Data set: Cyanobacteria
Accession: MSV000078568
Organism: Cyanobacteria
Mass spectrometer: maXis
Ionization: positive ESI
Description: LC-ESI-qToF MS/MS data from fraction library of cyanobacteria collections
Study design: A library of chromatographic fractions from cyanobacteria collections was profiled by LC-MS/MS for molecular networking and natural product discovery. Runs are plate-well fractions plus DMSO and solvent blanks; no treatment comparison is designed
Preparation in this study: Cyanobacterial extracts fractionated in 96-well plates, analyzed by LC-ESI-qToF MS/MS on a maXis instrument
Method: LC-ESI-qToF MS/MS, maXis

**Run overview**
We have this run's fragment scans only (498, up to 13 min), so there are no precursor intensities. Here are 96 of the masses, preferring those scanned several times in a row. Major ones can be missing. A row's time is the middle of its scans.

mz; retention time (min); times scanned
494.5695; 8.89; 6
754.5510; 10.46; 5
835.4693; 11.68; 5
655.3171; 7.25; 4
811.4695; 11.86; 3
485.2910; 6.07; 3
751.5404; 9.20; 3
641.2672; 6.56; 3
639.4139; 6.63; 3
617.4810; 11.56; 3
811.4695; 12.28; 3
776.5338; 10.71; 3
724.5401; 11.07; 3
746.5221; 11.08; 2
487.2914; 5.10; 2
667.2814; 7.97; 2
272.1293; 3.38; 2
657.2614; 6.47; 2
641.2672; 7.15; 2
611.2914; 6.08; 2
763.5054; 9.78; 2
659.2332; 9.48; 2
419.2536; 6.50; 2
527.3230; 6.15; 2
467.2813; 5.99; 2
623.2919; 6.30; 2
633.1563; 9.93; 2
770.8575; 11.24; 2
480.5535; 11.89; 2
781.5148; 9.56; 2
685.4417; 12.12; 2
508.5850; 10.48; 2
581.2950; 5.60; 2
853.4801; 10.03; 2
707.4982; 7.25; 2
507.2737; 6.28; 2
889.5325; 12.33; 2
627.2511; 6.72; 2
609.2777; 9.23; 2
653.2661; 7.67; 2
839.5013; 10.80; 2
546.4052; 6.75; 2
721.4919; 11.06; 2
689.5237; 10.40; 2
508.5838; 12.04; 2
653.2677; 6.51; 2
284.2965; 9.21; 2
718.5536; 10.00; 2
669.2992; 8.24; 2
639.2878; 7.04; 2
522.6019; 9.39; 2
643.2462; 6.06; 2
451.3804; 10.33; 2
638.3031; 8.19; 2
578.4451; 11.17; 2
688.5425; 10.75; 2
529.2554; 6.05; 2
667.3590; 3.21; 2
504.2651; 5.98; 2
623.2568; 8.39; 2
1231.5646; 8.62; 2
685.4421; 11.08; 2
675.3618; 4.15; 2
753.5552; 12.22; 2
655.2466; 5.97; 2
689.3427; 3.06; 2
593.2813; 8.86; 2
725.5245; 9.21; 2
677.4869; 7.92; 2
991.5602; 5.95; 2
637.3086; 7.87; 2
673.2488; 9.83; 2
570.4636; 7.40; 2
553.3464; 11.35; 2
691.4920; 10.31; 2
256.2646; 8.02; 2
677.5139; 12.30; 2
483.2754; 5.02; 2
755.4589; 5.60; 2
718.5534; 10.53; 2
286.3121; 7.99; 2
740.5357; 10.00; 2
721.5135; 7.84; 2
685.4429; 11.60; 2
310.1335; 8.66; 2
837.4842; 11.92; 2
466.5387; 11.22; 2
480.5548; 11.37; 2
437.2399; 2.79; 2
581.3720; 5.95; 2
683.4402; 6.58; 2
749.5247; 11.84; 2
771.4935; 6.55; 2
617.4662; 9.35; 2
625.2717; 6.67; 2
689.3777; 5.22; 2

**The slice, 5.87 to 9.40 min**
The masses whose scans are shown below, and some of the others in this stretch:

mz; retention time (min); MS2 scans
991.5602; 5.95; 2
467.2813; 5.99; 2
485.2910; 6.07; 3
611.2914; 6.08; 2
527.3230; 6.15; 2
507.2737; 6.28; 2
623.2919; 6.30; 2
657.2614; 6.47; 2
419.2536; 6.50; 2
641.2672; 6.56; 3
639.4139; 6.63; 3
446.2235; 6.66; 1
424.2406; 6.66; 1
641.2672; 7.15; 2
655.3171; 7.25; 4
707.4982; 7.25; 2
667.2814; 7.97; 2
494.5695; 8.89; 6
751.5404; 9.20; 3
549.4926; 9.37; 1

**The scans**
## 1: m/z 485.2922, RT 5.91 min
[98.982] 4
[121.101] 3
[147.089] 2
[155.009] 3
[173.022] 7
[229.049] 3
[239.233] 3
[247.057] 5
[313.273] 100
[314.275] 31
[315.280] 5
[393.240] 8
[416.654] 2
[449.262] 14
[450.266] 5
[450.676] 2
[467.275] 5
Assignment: Probably LPG 16:0, C22H45O9P, as [M+H]+. Confidence 0.74.
Fragment ions: 313.273 = C19H37O3+ | 393.240 = C19H38O6P+ (loss of C3H8O3) | 449.262 = C22H42O7P+ (loss of 2 H2O) | 467.275 = C22H44O8P+ (loss of H2O)

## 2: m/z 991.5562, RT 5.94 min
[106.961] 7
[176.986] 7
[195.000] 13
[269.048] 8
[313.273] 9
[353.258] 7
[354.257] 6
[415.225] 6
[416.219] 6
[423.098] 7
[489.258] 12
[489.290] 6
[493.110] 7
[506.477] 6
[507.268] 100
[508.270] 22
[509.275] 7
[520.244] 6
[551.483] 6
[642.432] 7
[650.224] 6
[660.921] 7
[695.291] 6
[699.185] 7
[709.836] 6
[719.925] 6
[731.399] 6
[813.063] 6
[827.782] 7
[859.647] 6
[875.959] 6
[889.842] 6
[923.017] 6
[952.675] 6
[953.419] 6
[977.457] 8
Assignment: The ion is C44H90NaO18P2+. This ion alone may not settle the call.

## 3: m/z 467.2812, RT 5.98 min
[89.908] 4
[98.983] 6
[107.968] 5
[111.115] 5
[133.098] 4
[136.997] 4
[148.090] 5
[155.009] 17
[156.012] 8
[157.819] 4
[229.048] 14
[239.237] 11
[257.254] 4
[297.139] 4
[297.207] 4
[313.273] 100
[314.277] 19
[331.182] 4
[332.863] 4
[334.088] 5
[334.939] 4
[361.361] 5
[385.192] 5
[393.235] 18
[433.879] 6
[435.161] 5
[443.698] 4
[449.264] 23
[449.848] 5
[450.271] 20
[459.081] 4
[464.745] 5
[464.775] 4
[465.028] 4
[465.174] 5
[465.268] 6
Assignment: Elutes with scan 1, and together they fit one molecule, C22H45O9P, as [M+H]+ there and [M+H-H2O]+ here. Probably LPG 16:0, C22H45O9P, as [M+H-H2O]+. Confidence 0.75.
Fragment ions: 98.983 = H4O4P+ | 111.115 = C8H15+ | 155.009 = C3H8O5P+ | 239.237 = C16H31O+ | 297.207 = C17H29O4+ | 313.273 = C19H37O3+ | 393.235 = C19H38O6P+ (loss of C3H6O2) | 449.264 = C22H42O7P+ (loss of H2O)

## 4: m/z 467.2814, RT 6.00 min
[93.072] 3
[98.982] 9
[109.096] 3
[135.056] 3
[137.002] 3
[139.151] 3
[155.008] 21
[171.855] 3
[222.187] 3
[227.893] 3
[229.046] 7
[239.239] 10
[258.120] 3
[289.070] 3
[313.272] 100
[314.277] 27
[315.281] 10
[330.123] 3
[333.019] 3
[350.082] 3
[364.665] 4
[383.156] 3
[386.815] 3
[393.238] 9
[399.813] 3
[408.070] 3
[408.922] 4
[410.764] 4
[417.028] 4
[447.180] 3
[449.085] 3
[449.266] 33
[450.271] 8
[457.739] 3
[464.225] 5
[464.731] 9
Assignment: Appears at about the same time as scan 1, and the two masses fit one molecule, C22H45O9P, as [M+H]+ there and [M+H-H2O]+ here. Probably LPG 16:0, C22H45O9P, as [M+H-H2O]+. Confidence 0.75.
Fragment ions: 98.982 = H4O4P+ | 155.008 = C3H8O5P+ | 229.046 = C6H14O7P+ | 239.239 = C16H31O+ | 313.272 = C19H37O3+ | 393.238 = C19H38O6P+ (loss of C3H6O2) | 449.266 = C22H42O7P+ (loss of H2O)

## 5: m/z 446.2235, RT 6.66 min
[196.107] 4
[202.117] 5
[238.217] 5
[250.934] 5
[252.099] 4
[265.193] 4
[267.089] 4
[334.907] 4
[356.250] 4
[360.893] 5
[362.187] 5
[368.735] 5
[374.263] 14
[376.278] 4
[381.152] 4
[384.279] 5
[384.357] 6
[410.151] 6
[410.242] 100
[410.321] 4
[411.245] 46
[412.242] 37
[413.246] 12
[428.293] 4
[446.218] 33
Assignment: Tentative composition C21H39Cl2NNaO3+. This ion alone may not settle the call.

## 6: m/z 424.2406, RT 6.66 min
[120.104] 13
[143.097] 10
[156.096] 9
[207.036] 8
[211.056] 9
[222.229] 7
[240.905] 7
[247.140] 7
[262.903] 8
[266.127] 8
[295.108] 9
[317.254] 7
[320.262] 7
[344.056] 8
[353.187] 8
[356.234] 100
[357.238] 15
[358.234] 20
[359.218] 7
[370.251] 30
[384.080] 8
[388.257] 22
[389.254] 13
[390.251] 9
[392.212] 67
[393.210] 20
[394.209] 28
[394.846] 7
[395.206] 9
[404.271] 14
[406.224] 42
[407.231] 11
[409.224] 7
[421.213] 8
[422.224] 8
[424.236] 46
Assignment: Likely Columbamide C, COCC(CO)N(C)C(=O)CCC=CCCCCC(Cl)CCCCCCCl or a close isomer (C21H39Cl2NO3, [M+H]+). Confidence 0.82. Likely class: Fatty Acyls.
Fragment ions: 356.234 = C20H35ClNO2+ | 370.251 = C21H37ClNO2+ | 388.257 = C21H39ClNO3+ (loss of HCl) | 392.212 = C20H36Cl2NO2+ (loss of CH4O) | 406.224 = C21H38Cl2NO2+ (loss of H2O) | 424.236 = precursor

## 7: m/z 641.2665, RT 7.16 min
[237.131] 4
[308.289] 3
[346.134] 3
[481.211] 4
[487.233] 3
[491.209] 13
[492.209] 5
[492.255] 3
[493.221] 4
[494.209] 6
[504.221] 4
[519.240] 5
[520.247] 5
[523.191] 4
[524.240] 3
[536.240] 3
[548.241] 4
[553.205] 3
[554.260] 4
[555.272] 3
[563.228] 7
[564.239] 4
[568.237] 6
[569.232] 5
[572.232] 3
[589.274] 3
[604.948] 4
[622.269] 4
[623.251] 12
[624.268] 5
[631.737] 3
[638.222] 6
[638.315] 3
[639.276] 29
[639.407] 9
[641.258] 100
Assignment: Tentative composition C35H37N4O8+. The call may need more than this one scan. Confidence 0.53.
Fragment ions: 237.131 = C10H21O6+ | 346.134 = C24H16N3+ | 492.255 = C33H34NO3+ | 494.209 = C30H28N3O4+ | 523.191 = C31H27N2O6+ | 548.241 = C30H34N3O7+ (loss of C5H3NO) | 553.205 = C31H29N4O6+ (loss of C4H8O2) | 563.228 = C33H31N4O5+ (loss of C2H6O3) | 568.237 = C34H34NO7+ (loss of CH3N3O) | 569.232 = C33H33N2O7+ (loss of C2H4N2O) | 623.251 = C35H35N4O7+ (loss of H2O) | 641.258 = precursor

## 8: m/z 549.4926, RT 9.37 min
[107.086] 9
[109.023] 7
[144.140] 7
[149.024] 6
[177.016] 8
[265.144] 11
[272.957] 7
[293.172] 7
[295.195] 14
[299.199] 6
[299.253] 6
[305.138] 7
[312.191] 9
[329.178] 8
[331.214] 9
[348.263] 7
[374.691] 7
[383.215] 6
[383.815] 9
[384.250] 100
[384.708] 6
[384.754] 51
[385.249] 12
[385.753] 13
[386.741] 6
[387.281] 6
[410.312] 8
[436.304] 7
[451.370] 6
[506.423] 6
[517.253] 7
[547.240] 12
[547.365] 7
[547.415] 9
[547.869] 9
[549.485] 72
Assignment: Tentative composition C35H65O4+. This ion alone may not settle the call. Some main peaks are unassigned, so the spectrum may be mixed.

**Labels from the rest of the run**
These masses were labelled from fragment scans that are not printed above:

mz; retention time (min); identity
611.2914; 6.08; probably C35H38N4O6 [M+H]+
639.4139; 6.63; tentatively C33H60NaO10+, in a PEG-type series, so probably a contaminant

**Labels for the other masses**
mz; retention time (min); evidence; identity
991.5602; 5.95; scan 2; probably C44H90NaO18P2+
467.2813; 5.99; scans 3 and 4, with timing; probably [M+H-H2O]+ of the molecule that gives 485.2910 (likely LPG 16:0)
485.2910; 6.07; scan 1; likely LPG 16:0, C22H45O9P [M+H]+
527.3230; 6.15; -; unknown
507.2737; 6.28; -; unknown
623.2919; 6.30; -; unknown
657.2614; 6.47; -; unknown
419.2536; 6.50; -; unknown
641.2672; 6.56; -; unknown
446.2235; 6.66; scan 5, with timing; probably [M+Na]+ of the molecule that gives 424.2406 (likely Columbamide C or an isomer)
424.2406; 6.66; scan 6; likely Columbamide C or an isomer, C21H39Cl2NO3 [M+H]+
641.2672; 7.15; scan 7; tentatively C35H37N4O8+
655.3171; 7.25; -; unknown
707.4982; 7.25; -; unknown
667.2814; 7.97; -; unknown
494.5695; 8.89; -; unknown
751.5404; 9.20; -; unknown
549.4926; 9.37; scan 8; tentatively C35H65O4+ (the spectrum may be mixed)

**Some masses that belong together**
- At 6.07 min, 2 masses probably come from one molecule, likely LPG 16:0 (C22H45O9P): 485.2910 [M+H]+ and 467.2813 [M+H-H2O]+.
- At 6.66 min, 2 masses probably come from one molecule, likely Columbamide C or an isomer (C21H39Cl2NO3): 424.2406 [M+H]+ and 446.2235 [M+Na]+.